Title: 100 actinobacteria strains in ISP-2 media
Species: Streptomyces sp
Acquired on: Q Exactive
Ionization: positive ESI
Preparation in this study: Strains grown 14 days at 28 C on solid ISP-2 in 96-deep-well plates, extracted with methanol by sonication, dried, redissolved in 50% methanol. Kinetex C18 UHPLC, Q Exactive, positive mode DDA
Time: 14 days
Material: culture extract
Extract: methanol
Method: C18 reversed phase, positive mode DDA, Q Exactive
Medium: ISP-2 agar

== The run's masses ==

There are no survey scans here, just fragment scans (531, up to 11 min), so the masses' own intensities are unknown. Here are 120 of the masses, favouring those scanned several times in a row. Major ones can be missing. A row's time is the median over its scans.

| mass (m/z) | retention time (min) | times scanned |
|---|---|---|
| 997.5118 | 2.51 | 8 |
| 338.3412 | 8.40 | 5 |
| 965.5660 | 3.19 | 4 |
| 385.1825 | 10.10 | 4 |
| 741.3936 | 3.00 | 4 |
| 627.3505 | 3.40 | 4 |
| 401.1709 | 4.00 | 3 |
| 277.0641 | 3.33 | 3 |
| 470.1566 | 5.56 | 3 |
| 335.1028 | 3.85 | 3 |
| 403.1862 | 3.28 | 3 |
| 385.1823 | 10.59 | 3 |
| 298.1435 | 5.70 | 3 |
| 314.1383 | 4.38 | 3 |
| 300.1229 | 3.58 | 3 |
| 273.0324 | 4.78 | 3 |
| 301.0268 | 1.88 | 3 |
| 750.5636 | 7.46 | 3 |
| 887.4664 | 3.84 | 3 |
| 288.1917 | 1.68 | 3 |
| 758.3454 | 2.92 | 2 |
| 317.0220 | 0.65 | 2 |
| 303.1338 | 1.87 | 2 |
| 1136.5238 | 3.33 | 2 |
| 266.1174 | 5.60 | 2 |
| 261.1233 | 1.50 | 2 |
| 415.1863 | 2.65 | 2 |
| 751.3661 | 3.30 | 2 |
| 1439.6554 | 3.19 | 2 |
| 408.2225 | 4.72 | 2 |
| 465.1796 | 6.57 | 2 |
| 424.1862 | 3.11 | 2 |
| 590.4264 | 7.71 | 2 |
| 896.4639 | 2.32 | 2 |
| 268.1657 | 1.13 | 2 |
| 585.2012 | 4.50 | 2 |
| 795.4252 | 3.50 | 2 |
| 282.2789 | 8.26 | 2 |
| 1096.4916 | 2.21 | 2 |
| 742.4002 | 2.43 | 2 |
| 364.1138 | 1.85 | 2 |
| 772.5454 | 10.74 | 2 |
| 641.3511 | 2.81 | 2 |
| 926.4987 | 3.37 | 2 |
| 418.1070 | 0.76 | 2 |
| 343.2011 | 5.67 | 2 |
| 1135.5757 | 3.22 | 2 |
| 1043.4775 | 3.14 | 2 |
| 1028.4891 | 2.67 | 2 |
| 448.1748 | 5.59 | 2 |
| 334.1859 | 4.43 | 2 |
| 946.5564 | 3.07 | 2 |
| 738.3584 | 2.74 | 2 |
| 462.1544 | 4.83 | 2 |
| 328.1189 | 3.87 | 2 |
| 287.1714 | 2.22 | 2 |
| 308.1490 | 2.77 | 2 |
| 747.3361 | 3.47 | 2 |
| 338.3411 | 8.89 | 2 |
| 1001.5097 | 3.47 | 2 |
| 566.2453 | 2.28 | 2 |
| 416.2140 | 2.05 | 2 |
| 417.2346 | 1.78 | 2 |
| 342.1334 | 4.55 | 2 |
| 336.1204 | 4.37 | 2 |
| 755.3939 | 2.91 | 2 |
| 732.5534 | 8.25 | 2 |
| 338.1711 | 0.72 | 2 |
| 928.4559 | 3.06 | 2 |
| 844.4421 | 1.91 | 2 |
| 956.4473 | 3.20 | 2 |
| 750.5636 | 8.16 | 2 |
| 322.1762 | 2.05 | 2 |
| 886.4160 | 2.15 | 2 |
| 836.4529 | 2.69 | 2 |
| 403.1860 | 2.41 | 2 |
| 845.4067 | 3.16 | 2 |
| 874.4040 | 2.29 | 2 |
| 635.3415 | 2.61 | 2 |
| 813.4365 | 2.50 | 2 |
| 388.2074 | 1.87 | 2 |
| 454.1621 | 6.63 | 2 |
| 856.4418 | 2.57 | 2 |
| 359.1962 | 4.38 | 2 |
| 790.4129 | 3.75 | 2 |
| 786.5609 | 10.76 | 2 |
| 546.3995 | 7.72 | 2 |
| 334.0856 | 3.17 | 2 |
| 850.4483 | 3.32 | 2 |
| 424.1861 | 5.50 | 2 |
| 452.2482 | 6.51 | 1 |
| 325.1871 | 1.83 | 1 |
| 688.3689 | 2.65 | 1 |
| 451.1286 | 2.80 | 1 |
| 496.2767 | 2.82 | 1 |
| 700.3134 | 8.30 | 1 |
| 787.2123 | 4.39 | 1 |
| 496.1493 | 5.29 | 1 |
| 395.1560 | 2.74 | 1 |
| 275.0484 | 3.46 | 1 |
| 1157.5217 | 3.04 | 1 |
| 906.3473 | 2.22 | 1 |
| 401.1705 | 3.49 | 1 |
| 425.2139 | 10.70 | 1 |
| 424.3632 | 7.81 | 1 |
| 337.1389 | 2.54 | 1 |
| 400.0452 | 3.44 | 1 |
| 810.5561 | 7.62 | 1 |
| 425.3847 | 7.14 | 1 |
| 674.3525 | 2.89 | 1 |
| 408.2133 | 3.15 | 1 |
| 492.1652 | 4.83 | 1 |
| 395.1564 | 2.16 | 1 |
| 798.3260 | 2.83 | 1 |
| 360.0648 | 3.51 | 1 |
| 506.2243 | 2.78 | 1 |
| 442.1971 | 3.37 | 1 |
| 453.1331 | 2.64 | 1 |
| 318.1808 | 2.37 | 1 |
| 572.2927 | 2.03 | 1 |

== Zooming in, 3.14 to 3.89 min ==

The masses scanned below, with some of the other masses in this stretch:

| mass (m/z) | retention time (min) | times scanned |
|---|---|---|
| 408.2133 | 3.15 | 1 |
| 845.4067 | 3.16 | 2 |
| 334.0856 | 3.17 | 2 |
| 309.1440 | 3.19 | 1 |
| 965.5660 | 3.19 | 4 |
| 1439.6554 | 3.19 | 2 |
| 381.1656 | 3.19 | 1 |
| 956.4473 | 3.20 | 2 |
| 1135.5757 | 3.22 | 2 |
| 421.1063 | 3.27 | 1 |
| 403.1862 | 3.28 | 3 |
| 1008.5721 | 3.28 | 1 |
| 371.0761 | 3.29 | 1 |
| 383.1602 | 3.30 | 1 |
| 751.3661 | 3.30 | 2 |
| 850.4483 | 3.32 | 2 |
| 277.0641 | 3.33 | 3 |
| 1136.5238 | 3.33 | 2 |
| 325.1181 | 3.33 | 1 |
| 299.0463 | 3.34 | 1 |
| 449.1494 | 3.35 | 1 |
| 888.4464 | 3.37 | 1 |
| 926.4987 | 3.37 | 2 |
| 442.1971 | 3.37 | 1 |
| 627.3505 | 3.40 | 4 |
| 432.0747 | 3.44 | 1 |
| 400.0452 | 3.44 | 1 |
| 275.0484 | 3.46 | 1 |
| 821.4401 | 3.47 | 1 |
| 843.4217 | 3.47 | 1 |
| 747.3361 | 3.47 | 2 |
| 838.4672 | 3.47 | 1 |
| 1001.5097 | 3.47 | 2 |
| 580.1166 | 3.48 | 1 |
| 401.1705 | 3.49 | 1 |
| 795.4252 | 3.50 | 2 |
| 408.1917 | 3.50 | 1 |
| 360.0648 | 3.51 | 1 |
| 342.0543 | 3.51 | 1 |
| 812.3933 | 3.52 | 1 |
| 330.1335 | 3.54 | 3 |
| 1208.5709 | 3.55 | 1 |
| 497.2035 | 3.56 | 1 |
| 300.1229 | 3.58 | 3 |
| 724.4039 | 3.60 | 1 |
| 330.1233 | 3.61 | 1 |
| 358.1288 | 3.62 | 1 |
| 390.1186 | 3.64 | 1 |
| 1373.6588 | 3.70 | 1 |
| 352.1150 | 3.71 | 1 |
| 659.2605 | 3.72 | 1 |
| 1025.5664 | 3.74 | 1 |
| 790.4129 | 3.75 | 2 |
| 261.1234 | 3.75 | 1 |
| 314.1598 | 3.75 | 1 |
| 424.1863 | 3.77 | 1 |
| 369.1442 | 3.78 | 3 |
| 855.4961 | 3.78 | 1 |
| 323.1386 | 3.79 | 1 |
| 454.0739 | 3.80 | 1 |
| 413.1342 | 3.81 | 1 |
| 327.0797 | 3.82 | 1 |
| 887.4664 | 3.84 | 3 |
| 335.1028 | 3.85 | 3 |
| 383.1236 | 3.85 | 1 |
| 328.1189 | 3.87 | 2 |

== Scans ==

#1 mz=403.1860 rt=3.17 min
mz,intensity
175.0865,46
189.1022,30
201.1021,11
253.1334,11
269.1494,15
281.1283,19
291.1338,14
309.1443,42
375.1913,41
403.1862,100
Ion C21H27N2O6+, likely [M+H]+ of C21H26N2O6; structure open.
Peak assignments: 403.1862 C21H27N2O6+ precursor; 375.1913 C20H27N2O5+ (loss of CO); 309.1443 C15H21N2O5+ (loss of C6H6O); 291.1338 C15H19N2O4+; 281.1283 C17H17N2O2+; 269.1494 C13H21N2O4+; 253.1334 C16H17N2O+; 201.1021 C12H13N2O+; 189.1022 C11H13N2O+; 175.0865 C10H11N2O+

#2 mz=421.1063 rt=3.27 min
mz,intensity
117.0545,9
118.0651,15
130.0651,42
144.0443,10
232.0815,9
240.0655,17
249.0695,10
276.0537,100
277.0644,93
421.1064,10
Ion C19H21N2O7S+, likely [M+H]+ of C19H20N2O7S; structure open.
Peak assignments: 421.1064 C19H21N2O7S+ precursor; 277.0644 C13H13N2O3S+; 276.0537 C10H14NO6S+; 249.0695 C12H13N2O2S+; 240.0655 C14H10NO3+; 232.0815 C9H14NO6+; 144.0443 C9H6NO+; 130.0651 C9H8N+; 118.0651 C8H8N+; 117.0545 C5H9O3+

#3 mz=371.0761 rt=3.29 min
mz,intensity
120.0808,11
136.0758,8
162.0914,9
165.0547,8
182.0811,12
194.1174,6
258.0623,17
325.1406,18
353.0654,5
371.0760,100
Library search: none. No formula scored well. Precursor loses H2O to 353.0654. By mass alone: 136.0758 C8H10NO+, 120.0808 C8H10N+.

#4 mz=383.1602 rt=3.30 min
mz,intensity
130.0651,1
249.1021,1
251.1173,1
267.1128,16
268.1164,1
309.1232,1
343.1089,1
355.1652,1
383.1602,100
Ion C21H23N2O5+, likely [M+H]+ of C21H22N2O5; structure open.
Peak assignments: 383.1602 C21H23N2O5+ precursor; 267.1128 C16H15N2O2+; 130.0651 C9H8N+
Candidates for C21H22N2O5 [M+H]+, with the chance of each: CCC=Cc1ccc(-c2cc3cn(C4CC(O)C(CO)O4)c(=O)nc3o2)cc1, p=16%; CCC=Cc1cccc(-c2cc3cn(C4CC(O)C(CO)O4)c(=O)nc3o2)c1, p=8%; C=CCN1C(=O)C2(C(C(C)=O)=C(C)OC(N)=C2C(=O)OCC)c2ccccc21, p=7%; CCC=Cc1ccccc1-c1cc2cn(C3CC(O)C(CO)O3)c(=O)nc2o1, p=5%; none of these, p=64%

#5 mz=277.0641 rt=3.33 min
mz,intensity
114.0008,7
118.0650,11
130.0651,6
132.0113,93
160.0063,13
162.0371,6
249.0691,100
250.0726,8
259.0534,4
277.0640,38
Composition C13H13N2O3S+; not identified further.
Peak assignments: 277.0640 C13H13N2O3S+ precursor; 249.0691 C12H13N2O2S+ (loss of CO); 162.0371 C9H8NS+; 160.0063 C5H6NO3S+; 132.0113 C4H6NO2S+; 130.0651 C9H8N+; 118.0650 C8H8N+; 114.0008 C4H4NOS+

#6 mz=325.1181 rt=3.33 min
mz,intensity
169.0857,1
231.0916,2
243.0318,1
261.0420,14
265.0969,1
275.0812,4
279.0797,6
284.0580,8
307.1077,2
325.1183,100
Ion C18H17N2O4+, likely [M+H]+ of C18H16N2O4; structure open.
Peak assignments: 325.1183 C18H17N2O4+ precursor; 307.1077 C18H15N2O3+ (loss of H2O); 275.0812 C17H11N2O2+; 265.0969 C16H13N2O2+ (loss of C2H4O2); 231.0916 C16H11N2+ (loss of C2H6O4)

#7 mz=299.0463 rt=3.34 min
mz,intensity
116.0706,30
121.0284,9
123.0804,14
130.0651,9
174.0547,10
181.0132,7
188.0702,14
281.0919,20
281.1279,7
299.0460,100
Composition C13H12N2NaO3S+; not identified further. Another ion of the same compound would help confirm this.

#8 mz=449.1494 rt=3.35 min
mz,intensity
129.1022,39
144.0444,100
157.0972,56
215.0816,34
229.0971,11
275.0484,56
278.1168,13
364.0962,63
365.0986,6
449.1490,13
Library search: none. Ranked ion formulas (unconfirmed): C20H25N4O6S+ 0.24. By mass alone: 157.0972 C7H13N2O2+.

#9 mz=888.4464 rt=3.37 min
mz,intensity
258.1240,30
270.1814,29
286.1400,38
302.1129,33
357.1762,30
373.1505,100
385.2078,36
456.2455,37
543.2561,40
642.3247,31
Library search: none. No formula scored well.

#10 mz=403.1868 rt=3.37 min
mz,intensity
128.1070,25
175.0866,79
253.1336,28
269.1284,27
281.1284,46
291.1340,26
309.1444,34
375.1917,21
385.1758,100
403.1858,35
Ion C21H27N2O6+, likely [M+H]+ of C21H26N2O6; structure open.
Peak assignments: 403.1858 C21H27N2O6+ precursor; 385.1758 C21H25N2O5+ (loss of H2O); 375.1917 C20H27N2O5+ (loss of CO); 309.1444 C15H21N2O5+ (loss of C6H6O); 291.1340 C15H19N2O4+; 281.1284 C17H17N2O2+; 269.1284 C16H17N2O2+; 253.1336 C16H17N2O+; 175.0866 C10H11N2O+; 128.1070 C7H14NO+

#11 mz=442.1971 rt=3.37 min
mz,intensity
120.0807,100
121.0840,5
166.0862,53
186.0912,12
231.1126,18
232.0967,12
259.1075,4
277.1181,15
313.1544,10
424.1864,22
Ion C23H28N3O6+, likely [M+H]+ of C23H27N3O6; structure open.
Peak assignments: 424.1864 C23H26N3O5+ (loss of H2O); 313.1544 C18H21N2O3+; 277.1181 C14H17N2O4+; 232.0967 C13H14NO3+; 231.1126 C13H15N2O2+; 186.0912 C12H12NO+; 166.0862 C9H12NO2+; 120.0807 C8H10N+
Candidates for C23H27N3O6 [M+H]+, with the chance of each: NC(CCC(=O)NC(Cc1ccccc1)C(=O)NC(Cc1ccccc1)C(=O)O)C(=O)O (in silico), p=9%; NC(CCC(=O)NC(Cc1ccccc1)C(=O)O)C(=O)NC(Cc1ccccc1)C(=O)O (in silico), p=8%; Glu-Phe-Phe, NC(CCC(=O)O)C(=O)NC(Cc1ccccc1)C(=O)NC(Cc1ccccc1)C(=O)O, p=4%; none of these, p=79%

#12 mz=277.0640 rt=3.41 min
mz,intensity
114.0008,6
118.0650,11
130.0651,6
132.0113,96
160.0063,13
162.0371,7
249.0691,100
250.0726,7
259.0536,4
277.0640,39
Ion C13H13N2O3S+, likely [M+H]+ of C13H12N2O3S; structure open.
Peak assignments: 277.0640 C13H13N2O3S+ precursor; 249.0691 C12H13N2O2S+ (loss of CO); 162.0371 C9H8NS+; 160.0063 C5H6NO3S+; 132.0113 C4H6NO2S+; 130.0651 C9H8N+; 118.0650 C8H8N+; 114.0008 C4H4NOS+
Candidates for C13H12N2O3S [M+H]+, with the chance of each: O=C(O)C1CSC(c2c[nH]c3ccccc23)C(=O)N1 (in silico), p=9%; O=C(O)C1CSC(=O)C(c2c[nH]c3ccccc23)N1 (in silico), p=4%; none of these, p=87%

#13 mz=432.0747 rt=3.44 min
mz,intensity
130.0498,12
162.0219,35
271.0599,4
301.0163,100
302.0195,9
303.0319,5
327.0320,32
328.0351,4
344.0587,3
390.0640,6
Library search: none. Ranked ion formulas (unconfirmed): C20H18NO8S+ 0.77. If C20H18NO8S+: fragments: 390.0640 C18H16NO7S+, 327.0320 C17H11O5S+, 303.0319 C15H11O5S+, 301.0163 C15H9O5S+, 162.0219 C5H8NO3S+.

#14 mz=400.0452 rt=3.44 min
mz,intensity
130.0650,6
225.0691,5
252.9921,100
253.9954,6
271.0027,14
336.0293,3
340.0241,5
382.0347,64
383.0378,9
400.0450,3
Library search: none. Ranked ion formulas (unconfirmed): C14H14N3O9S+ 0.47. Precursor loses H2O to 382.0347, C5H7NO3 to 271.0027. By mass alone: 130.0650 C9H8N+.

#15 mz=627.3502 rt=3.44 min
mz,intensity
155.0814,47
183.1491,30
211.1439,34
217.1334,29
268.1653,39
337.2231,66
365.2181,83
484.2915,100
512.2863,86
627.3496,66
Ion C32H47N6O7+, likely [M+H]+ of C32H46N6O7; structure open. Class: Polypeptides.
Peak assignments: 627.3496 C32H47N6O7+ precursor; 512.2863 C27H38N5O5+; 484.2915 C26H38N5O4+; 365.2181 C18H29N4O4+; 268.1653 C13H22N3O3+; 217.1334 C13H17N2O+; 211.1439 C11H19N2O2+; 183.1491 C10H19N2O+; 155.0814 C7H11N2O2+
Candidates for C32H46N6O7 [M+H]+, with the chance of each: CCC(C)C(NC(=O)C1CCCN1C(=O)CNC(=O)C1CCCN1C(=O)C(N)Cc1ccccc1)C(=O)N1CCCC1C(=O)O (in silico), p=7%; CC(C)CC(NC(=O)C1CCCN1C(=O)CNC(=O)C1CCCN1C(=O)C(N)Cc1ccccc1)C(=O)N1CCCC1C(=O)O (in silico), p=5%; none of these, p=88%

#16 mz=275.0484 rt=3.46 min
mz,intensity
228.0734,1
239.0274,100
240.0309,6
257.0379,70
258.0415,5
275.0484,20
Ion C13H11N2O3S+, likely [M+H]+ of C13H10N2O3S; structure open.
Peak assignments: 275.0484 C13H11N2O3S+ precursor; 257.0379 C13H9N2O2S+ (loss of H2O); 239.0274 C13H7N2OS+ (loss of 2 H2O)

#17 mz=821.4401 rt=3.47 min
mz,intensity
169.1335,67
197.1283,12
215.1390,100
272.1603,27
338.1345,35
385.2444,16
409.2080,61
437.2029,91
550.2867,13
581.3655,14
Ion C38H61N8O12+, likely [M+H]+ of C38H60N8O12; structure open. Class: Polypeptides.
Peak assignments: 272.1603 C12H22N3O4+; 215.1390 C10H19N2O3+; 197.1283 C10H17N2O2+; 169.1335 C9H17N2O+
Candidates for C38H60N8O12 [M+H]+, with the chance of each: CC(C)CC(NC(=O)C(NC(=O)C1CCCN1C(=O)C(CCC(=O)O)NC(=O)C1CCC(=O)N1)C(C)C)C(=O)NCC(=O)N1CCCC1C(=O)NC(C(=O)O)C(C)C (in silico), p=20%; none of these, p=80%

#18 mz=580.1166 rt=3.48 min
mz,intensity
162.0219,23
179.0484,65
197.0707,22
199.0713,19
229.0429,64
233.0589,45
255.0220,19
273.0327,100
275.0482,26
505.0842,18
Ion formula probably C18H33Cl2N5O8PS+. Class: Carboxylic acids and derivatives.
Peak assignments: 505.0842 C16H28Cl2N4O6PS+ (loss of C2H5NO2)
Candidates for C18H32Cl2N5O8PS [M+H]+, with the chance of each: CN1C(SCC(NC(=O)CCC(N)C(=O)O)C(=O)NCC(=O)O)CCOP1(=O)N(CCCl)CCCl (in silico), p=10%; NC(CCC(=O)NC(CSC1CCOP(=O)(N(CCCl)CCCCl)N1)C(=O)NCC(=O)O)C(=O)O (in silico), p=4%; none of these, p=86%

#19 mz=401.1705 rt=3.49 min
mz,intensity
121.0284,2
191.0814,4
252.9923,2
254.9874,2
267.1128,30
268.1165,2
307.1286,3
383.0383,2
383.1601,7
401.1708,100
Ion formula probably C21H25N2O6+.
Peak assignments: 401.1708 C21H25N2O6+ precursor; 383.1601 C21H23N2O5+ (loss of H2O); 307.1286 C15H19N2O5+ (loss of C6H6O); 267.1128 C16H15N2O2+; 191.0814 C10H11N2O2+; 121.0284 C7H5O2+

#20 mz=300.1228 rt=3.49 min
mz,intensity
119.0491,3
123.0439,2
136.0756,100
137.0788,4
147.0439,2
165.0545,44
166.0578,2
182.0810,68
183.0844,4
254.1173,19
Ion C17H18NO4+, likely [M+H]+ of C17H17NO4; structure open. Class: Carboxylic acids and derivatives.
Peak assignments: 254.1173 C16H16NO2+ (loss of CH2O2); 182.0810 C9H12NO3+; 165.0545 C9H9O3+; 136.0756 C8H10NO+

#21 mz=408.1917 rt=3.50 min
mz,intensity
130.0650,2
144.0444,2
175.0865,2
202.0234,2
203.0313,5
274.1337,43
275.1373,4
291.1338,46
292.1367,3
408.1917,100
Ion C23H26N3O4+, likely [M+H]+ of C23H25N3O4; structure open.
Peak assignments: 408.1917 C23H26N3O4+ precursor; 291.1338 C15H19N2O4+; 274.1337 C18H16N3+; 144.0444 C9H6NO+

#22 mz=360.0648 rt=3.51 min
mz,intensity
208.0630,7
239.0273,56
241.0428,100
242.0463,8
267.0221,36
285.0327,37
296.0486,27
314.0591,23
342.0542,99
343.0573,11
[M+H]+ of C16H13N3O5S, probably Indolokine A8, O=C(O)CNC(=O)C1=NC(C(=O)O)=C(c2c[nH]c3ccccc23)SC1. Class: Carboxylic acids and derivatives.
Peak assignments: 342.0542 C16H12N3O4S+ (loss of H2O); 314.0591 C15H12N3O3S+ (loss of CH2O2); 296.0486 C15H10N3O2S+ (loss of CH2O2 + H2O); 285.0327 C14H9N2O3S+ from *C(=O)C1=NC(C(=O)O)=C(c2c[nH]c3ccccc23)SC1; 241.0428 C13H9N2OS+; 239.0273 C13H7N2OS+
Candidates for C16H13N3O5S [M+H]+, with the chance of each: Indolokine A8, O=C(O)CNC(=O)C1=NC(C(=O)O)=C(c2c[nH]c3ccccc23)SC1, p=74%; none of these, p=26%

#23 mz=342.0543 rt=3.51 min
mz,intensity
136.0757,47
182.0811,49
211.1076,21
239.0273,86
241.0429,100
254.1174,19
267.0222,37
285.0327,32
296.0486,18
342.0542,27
Elutes with scan 22, and the two masses fit one molecule, C16H13N3O5S, as [M+H]+ there and [M+H-H2O]+ here. So this ion is probably C16H12N3O4S+.
Peak assignments: 342.0542 C16H12N3O4S+ precursor; 296.0486 C15H10N3O2S+ (loss of CH2O2); 285.0327 C14H9N2O3S+ (loss of C2H3NO); 241.0429 C13H9N2OS+; 239.0273 C13H7N2OS+

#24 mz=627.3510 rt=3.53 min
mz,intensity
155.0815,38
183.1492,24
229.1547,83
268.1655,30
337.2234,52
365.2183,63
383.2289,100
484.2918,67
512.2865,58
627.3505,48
Ion C32H47N6O7+, likely [M+H]+ of C32H46N6O7; structure open. Class: Polypeptides.
Peak assignments: 627.3505 C32H47N6O7+ precursor; 512.2865 C27H38N5O5+; 484.2918 C26H38N5O4+; 383.2289 C18H31N4O5+; 365.2183 C18H29N4O4+; 268.1655 C13H22N3O3+; 229.1547 C11H21N2O3+; 183.1492 C10H19N2O+; 155.0815 C7H11N2O2+
Candidates for C32H46N6O7 [M+H]+, with the chance of each: Isoleucine, L-prolyl-phenylalanyl-prolylglycyl-prolyl-, CCC(C)C(NC(=O)C1CCCN1C(=O)CNC(=O)C1CCCN1C(=O)C(Cc1ccccc1)NC(=O)C1CCCN1)C(=O)O, p=12%; CC(C)CC(NC(=O)C1CCCN1C(=O)CNC(=O)C1CCCN1C(=O)C(N)Cc1ccccc1)C(=O)N1CCCC1C(=O)O (in silico), p=3%; none of these, p=85%

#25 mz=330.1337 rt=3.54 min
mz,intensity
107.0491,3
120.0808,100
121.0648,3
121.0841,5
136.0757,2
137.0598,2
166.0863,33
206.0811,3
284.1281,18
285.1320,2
Ion C18H20NO5+, likely [M+H]+ of C18H19NO5; structure open. Class: Carboxylic acids and derivatives.
Peak assignments: 284.1281 C17H18NO3+ (loss of CH2O2); 166.0863 C9H12NO2+; 120.0808 C8H10N+
Candidates for C18H19NO5 [M+H]+, with the chance of each: O=C(CCc1ccc(O)c(O)c1)NC(Cc1ccccc1)C(=O)O (in silico), p=19%; none of these, p=81%

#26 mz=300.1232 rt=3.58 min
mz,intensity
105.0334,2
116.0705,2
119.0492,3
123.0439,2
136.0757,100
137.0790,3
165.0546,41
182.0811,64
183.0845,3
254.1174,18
Ion C17H18NO4+, likely [M+H]+ of C17H17NO4; structure open. Class: Carboxylic acids and derivatives.
Peak assignments: 254.1174 C16H16NO2+ (loss of CH2O2); 182.0811 C9H12NO3+; 165.0546 C9H9O3+; 136.0757 C8H10NO+

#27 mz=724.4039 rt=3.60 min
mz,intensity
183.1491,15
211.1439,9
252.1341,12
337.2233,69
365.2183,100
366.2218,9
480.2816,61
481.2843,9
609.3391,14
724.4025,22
Ion C37H54N7O8+, likely [M+H]+ of C37H53N7O8; structure open. Class: Polypeptides.
Peak assignments: 724.4025 C37H54N7O8+ precursor; 480.2816 C23H38N5O6+; 252.1341 C12H18N3O3+; 211.1439 C11H19N2O2+; 183.1491 C10H19N2O+
Candidates for C37H53N7O8 [M+H]+, with the chance of each: CCC(C)C(NC(=O)C1CCCN1C(=O)CNC(=O)C1CCCN1C(=O)C(Cc1ccccc1)NC(=O)C1CCCN1)C(=O)N1CCCC1C(=O)O (in silico), p=15%; CC(C)CC(NC(=O)C1CCCN1C(=O)CNC(=O)C1CCCN1C(=O)C(Cc1ccccc1)NC(=O)C1CCCN1)C(=O)N1CCCC1C(=O)O (in silico), p=3%; none of these, p=82%

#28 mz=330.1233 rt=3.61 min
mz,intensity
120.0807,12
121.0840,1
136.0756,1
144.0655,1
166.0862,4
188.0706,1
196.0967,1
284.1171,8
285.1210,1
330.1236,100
Ion formula probably C20H16N3O2+.
Peak assignments: 330.1236 C20H16N3O2+ precursor; 284.1171 C19H14N3+ (loss of CH2O2); 188.0706 C11H10NO2+; 136.0756 C8H10NO+; 120.0807 C8H10N+

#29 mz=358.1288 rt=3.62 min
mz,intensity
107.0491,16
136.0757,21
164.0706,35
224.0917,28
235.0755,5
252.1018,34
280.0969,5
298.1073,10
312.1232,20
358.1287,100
Ion C19H20NO6+, likely [M+H]+ of C19H19NO6; structure open.
Peak assignments: 358.1287 C19H20NO6+ precursor; 312.1232 C18H18NO4+ (loss of CH2O2); 298.1073 C17H16NO4+ (loss of C2H4O2); 280.0969 C17H14NO3+ (loss of C2H6O3); 252.1018 C16H14NO2+; 235.0755 C16H11O2+; 224.0917 C11H14NO4+; 164.0706 C9H10NO2+; 136.0757 C8H10NO+; 107.0491 C7H7O+
Candidates for C19H19NO6 [M+H]+, with the chance of each: COC(=O)C(Cc1ccc(O)cc1)NC(=O)C(=O)Cc1ccc(O)cc1 (in silico), p=13%; none of these, p=87%

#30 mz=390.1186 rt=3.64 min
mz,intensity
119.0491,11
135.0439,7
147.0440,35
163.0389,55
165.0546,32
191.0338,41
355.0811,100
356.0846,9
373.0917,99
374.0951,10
Ion C19H20NO8+, likely [M+NH4]+ of C19H16O8; structure open.
Peak assignments: 373.0917 C19H17O8+ (loss of NH3); 355.0811 C19H15O7+ (loss of H2O + NH3); 191.0338 C10H7O4+; 165.0546 C9H9O3+; 163.0389 C9H7O3+; 147.0440 C9H7O2+; 135.0439 C8H7O2+; 119.0491 C8H7O+

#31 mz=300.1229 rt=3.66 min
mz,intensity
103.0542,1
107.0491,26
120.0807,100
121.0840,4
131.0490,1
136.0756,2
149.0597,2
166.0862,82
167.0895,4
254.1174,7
Ion C17H18NO4+, likely [M+H]+ of C17H17NO4; structure open. Class: Carboxylic acids and derivatives.
Peak assignments: 254.1174 C16H16NO2+ (loss of CH2O2); 166.0862 C9H12NO2+; 120.0807 C8H10N+; 107.0491 C7H7O+
Candidates for C17H17NO4 [M+H]+, with the chance of each: 2-[[2-(4-hydroxyphenyl)acetyl]amino]-3-phenylpropanoic acid, O=C(Cc1ccc(O)cc1)NC(Cc1ccccc1)C(=O)O (in silico), p=10%; none of these, p=90%

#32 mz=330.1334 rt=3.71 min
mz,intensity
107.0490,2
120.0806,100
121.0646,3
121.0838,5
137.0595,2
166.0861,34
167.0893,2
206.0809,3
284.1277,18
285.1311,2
Composition C18H20NO5+; not identified further. Class: Carboxylic acids and derivatives.
Peak assignments: 284.1277 C17H18NO3+ (loss of CH2O2); 166.0861 C9H12NO2+; 120.0806 C8H10N+

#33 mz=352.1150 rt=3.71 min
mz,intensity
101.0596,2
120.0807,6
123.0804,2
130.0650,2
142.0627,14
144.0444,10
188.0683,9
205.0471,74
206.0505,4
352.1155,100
Ion formula probably C18H19NNaO5+.
Peak assignments: 352.1155 C18H19NNaO5+ precursor; 205.0471 C9H10NaO4+; 188.0683 C9H11NNaO2+; 144.0444 C9H6NO+; 142.0627 C8H9NNa+; 120.0807 C8H10N+

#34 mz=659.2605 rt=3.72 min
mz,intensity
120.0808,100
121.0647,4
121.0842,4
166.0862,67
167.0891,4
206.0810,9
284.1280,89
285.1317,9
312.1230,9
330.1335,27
Ion C36H39N2O10+, likely [2M+H]+ of C18H19NO5; structure open. Another ion of the same compound would help confirm this.
Peak assignments: 330.1335 C18H20NO5+; 312.1230 C18H18NO4+; 284.1280 C17H18NO3+; 206.0810 C11H12NO3+; 166.0862 C9H12NO2+; 121.0647 C8H9O+; 120.0808 C8H10N+

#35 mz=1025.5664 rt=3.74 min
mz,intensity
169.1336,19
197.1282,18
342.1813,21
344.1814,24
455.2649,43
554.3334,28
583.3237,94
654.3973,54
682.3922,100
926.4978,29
Ion formula probably C50H77N10O13+.
Peak assignments: 926.4978 C45H68N9O12+ (loss of C5H9NO); 342.1813 C19H24N3O3+; 197.1282 C10H17N2O2+; 169.1336 C9H17N2O+

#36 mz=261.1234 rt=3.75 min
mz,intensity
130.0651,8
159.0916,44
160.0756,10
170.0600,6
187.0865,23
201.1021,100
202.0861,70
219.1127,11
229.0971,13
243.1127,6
Composition C14H17N2O3+; not identified further. Class: Carboxylic acids and derivatives.
Peak assignments: 243.1127 C14H15N2O2+ (loss of H2O); 229.0971 C13H13N2O2+ (loss of CH4O); 219.1127 C12H15N2O2+ (loss of C2H2O); 202.0861 C12H12NO2+ (loss of C2H5NO); 201.1021 C12H13N2O+ (loss of C2H4O2); 187.0865 C11H11N2O+ (loss of C3H6O2); 170.0600 C11H8NO+ (loss of C3H9NO2); 160.0756 C10H10NO+; 159.0916 C10H11N2+; 130.0651 C9H8N+

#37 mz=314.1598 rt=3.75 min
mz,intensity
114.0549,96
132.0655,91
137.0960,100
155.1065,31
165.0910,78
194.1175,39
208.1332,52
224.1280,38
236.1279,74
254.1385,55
Ion C15H24NO6+, likely [M+H]+ of C15H23NO6; structure open.
Peak assignments: 254.1385 C13H20NO4+ (loss of C2H4O2); 236.1279 C13H18NO3+ (loss of C2H6O3); 224.1280 C12H18NO3+ (loss of C3H6O3); 208.1332 C12H18NO2+; 194.1175 C11H16NO2+; 165.0910 C10H13O2+; 155.1065 C9H15O2+; 137.0960 C9H13O+; 132.0655 C5H10NO3+; 114.0549 C5H8NO2+

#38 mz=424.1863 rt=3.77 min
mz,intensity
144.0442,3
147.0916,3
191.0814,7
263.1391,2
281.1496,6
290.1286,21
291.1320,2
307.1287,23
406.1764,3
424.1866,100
Ion C23H26N3O5+, likely [M+H]+ of C23H25N3O5; structure open.
Peak assignments: 424.1866 C23H26N3O5+ precursor; 406.1764 C23H24N3O4+ (loss of H2O); 307.1287 C15H19N2O5+; 290.1286 C18H16N3O+; 281.1496 C14H21N2O4+; 263.1391 C14H19N2O3+; 191.0814 C10H11N2O2+; 147.0916 C9H11N2+; 144.0442 C9H6NO+

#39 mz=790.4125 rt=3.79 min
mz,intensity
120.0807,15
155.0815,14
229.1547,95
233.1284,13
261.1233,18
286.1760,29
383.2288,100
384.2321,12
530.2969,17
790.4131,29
[M+H]+ of C41H55N7O9; probably CCC(C)C(NC(=O)C1CCCN1C(=O)CNC(=O)C1CCCN1C(=O)C(Cc1ccccc1)NC(=O)C1CCCN1C(=O)C(N)Cc1ccc(O)cc1)C(=O)O or a near isomer.
Peak assignments: 790.4131 C41H56N7O9+ precursor; 530.2969 C27H40N5O6+; 261.1233 C14H17N2O3+; 233.1284 C13H17N2O2+; 229.1547 C11H21N2O3+; 155.0815 C7H11N2O2+; 120.0807 C8H10N+

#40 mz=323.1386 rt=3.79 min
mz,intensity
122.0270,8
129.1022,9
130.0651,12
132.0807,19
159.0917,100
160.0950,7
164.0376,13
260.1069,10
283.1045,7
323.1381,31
Ion C19H19N2O3+, likely [M+H]+ of C19H18N2O3; structure open.
Peak assignments: 323.1381 C19H19N2O3+ precursor; 260.1069 C18H14NO+ (loss of CH5NO2); 159.0917 C10H11N2+; 132.0807 C9H10N+; 130.0651 C9H8N+

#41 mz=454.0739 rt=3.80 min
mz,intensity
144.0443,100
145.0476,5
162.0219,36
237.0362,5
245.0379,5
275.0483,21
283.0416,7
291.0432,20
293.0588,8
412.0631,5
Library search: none. Ranked ion formulas (unconfirmed): C18H20N3O7S2+ 0.78. Top candidate: [M+H]+ of C18H19N3O7S2. If C18H20N3O7S2+: peaks explained: 412.0631 C16H18N3O6S2+, 293.0588 C13H13N2O4S+, 291.0432 C13H11N2O4S+, 275.0483 C13H11N2O3S+, 245.0379 C12H9N2O2S+, 162.0219 C5H8NO3S+, 144.0443 C9H6NO+.

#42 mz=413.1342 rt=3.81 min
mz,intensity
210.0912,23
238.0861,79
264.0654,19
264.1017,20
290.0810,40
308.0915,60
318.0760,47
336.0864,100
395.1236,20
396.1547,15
Composition C21H21N2O7+; not identified further.
Peak assignments: 395.1236 C21H19N2O6+ (loss of H2O); 336.0864 C19H14NO5+ (loss of C2H7NO2); 318.0760 C19H12NO4+; 308.0915 C18H14NO4+; 290.0810 C18H12NO3+; 264.1017 C17H14NO2+; 264.0654 C16H10NO3+; 238.0861 C15H12NO2+; 210.0912 C14H12NO+

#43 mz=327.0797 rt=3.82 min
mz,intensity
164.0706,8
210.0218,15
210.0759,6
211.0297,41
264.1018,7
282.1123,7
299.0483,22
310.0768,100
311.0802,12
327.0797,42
Ion formula probably C17H15N2O3S+.
Peak assignments: 327.0797 C17H15N2O3S+ precursor; 310.0768 C17H14N2O2S+•; 299.0483 C15H11N2O3S+ (loss of C2H4); 264.1018 C17H14NO2+ (loss of HNOS); 210.0218 C9H8NO3S+; 164.0706 C9H10NO2+

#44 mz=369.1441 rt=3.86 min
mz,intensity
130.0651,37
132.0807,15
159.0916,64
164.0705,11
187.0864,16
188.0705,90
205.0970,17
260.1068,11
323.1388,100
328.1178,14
Ion C20H21N2O5+, likely [M+H]+ of C20H20N2O5; structure open. A better scan would help confirm this.
Peak assignments: 328.1178 C18H18NO5+ (loss of C2H3N); 323.1388 C19H19N2O3+ (loss of CH2O2); 260.1068 C18H14NO+; 205.0970 C11H13N2O2+; 188.0705 C11H10NO2+; 187.0864 C11H11N2O+; 164.0705 C9H10NO2+; 159.0916 C10H11N2+; 132.0807 C9H10N+; 130.0651 C9H8N+

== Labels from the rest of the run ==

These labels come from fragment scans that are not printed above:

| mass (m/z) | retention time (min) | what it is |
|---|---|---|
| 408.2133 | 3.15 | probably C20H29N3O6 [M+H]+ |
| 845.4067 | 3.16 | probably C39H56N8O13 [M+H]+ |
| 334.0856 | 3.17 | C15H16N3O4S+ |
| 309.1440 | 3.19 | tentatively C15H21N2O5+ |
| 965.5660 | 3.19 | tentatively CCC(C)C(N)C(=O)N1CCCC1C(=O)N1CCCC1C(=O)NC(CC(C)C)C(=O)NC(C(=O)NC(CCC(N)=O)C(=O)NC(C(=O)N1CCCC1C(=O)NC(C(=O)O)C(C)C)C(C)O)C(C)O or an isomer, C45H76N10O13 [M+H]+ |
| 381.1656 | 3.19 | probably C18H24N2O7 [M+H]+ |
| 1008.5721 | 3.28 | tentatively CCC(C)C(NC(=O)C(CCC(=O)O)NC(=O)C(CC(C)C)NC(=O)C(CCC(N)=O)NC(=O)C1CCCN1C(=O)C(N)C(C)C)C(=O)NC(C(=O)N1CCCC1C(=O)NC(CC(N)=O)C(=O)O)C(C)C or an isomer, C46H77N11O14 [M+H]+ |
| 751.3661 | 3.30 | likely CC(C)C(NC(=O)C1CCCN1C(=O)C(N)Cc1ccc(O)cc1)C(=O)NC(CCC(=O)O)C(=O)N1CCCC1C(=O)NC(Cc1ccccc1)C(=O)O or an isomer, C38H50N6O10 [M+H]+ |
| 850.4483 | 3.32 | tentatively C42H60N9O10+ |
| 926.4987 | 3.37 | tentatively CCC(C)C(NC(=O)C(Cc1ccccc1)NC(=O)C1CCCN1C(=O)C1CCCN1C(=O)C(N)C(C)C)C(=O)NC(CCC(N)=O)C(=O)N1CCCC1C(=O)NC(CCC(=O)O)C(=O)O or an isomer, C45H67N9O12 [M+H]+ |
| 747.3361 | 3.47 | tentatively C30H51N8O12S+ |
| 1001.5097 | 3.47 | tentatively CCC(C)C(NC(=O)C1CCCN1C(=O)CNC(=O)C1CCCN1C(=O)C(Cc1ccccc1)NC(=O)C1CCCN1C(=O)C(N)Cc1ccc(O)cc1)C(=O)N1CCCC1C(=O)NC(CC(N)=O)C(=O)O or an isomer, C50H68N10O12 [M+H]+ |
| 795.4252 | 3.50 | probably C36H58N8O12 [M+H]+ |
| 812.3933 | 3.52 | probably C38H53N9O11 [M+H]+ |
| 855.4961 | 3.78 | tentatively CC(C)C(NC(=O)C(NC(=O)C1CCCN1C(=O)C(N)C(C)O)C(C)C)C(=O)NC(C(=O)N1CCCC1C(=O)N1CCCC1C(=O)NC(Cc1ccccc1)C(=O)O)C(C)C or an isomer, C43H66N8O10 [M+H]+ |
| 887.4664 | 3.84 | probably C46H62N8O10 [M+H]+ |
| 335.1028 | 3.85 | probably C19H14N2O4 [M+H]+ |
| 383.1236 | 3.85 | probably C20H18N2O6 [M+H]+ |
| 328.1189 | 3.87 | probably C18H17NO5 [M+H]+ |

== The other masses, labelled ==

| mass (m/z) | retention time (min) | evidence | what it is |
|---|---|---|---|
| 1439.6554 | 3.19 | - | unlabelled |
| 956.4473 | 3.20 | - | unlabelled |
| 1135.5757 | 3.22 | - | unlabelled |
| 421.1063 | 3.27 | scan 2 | probably C19H20N2O7S [M+H]+ |
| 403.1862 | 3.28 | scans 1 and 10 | probably C21H26N2O6 [M+H]+ |
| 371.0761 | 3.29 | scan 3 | unlabelled |
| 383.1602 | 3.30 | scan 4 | probably C21H22N2O5 [M+H]+ |
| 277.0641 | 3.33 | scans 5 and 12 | probably C13H12N2O3S [M+H]+ |
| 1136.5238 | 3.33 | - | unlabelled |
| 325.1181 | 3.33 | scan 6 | probably C18H16N2O4 [M+H]+ |
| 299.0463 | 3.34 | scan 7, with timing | probably [M+Na]+ of the molecule that gives 277.0641 (C13H12N2O3S) |
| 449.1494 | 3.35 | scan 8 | unlabelled |
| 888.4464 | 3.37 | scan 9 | unlabelled |
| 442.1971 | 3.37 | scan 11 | probably C23H27N3O6 [M+H]+ |
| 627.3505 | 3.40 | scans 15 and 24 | probably C32H46N6O7 [M+H]+ |
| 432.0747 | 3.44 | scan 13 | unlabelled |
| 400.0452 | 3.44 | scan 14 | unlabelled |
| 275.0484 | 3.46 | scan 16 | probably C13H10N2O3S [M+H]+ |
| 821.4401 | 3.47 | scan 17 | probably C38H60N8O12 [M+H]+ |
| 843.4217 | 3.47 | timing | probably [M+Na]+ of the molecule that gives 821.4401 (C38H60N8O12) |
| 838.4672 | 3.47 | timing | probably [M+NH4]+ of the molecule that gives 821.4401 (C38H60N8O12) |
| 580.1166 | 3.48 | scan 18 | tentatively C18H33Cl2N5O8PS+ |
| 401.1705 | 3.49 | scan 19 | tentatively C21H25N2O6+ |
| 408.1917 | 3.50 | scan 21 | probably C23H25N3O4 [M+H]+ |
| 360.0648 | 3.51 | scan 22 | likely Indolokine A8, C16H13N3O5S [M+H]+ |
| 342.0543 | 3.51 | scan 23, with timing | probably [M+H-H2O]+ of the molecule that gives 360.0648 (likely Indolokine A8) |
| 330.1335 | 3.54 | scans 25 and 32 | probably C18H19NO5 [M+H]+ |
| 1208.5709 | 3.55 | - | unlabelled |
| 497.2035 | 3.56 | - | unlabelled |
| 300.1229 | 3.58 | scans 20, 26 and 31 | probably C17H17NO4 [M+H]+ |
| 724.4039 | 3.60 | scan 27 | probably C37H53N7O8 [M+H]+ |
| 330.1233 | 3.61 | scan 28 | tentatively C20H16N3O2+ |
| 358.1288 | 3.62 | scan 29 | probably C19H19NO6 [M+H]+ |
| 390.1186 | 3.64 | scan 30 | probably C19H16O8 [M+NH4]+ |
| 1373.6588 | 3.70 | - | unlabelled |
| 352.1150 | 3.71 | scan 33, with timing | tentatively C18H19NNaO5+, though it may just be [M+K]+ of the molecule that gives 314.1598 (C15H23NO6) |
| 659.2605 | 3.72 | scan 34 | probably C18H19NO5 [2M+H]+ |
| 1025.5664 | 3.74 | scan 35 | tentatively C50H77N10O13+ |
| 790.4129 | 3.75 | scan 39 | likely CCC(C)C(NC(=O)C1CCCN1C(=O)CNC(=O)C1CCCN1C(=O)C(Cc1ccccc1)NC(=O)C1CCCN1C(=O)C(N)Cc1ccc(O)cc1)C(=O)O or an isomer, C41H55N7O9 [M+H]+ |
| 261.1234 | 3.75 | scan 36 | C14H17N2O3+ |
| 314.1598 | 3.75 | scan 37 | probably C15H23NO6 [M+H]+ |
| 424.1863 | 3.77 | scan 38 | probably C23H25N3O5 [M+H]+ |
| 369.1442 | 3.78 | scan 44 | probably C20H20N2O5 [M+H]+ |
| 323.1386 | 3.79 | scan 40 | probably C19H18N2O3 [M+H]+ |
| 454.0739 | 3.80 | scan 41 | unlabelled |
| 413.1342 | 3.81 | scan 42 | C21H21N2O7+ |
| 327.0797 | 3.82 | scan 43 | tentatively C17H15N2O3S+ |

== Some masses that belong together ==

- At 3.33 min, 2 masses probably come from one molecule, C13H12N2O3S: 277.0641 [M+H]+ and 299.0463 [M+Na]+.
- At 3.47 min, 3 masses probably come from one molecule, C38H60N8O12: 821.4401 [M+H]+, 843.4217 [M+Na]+ and 838.4672 [M+NH4]+.
- At 3.51 min, 2 masses probably come from one molecule, likely Indolokine A8 (C16H13N3O5S): 360.0648 [M+H]+ and 342.0543 [M+H-H2O]+.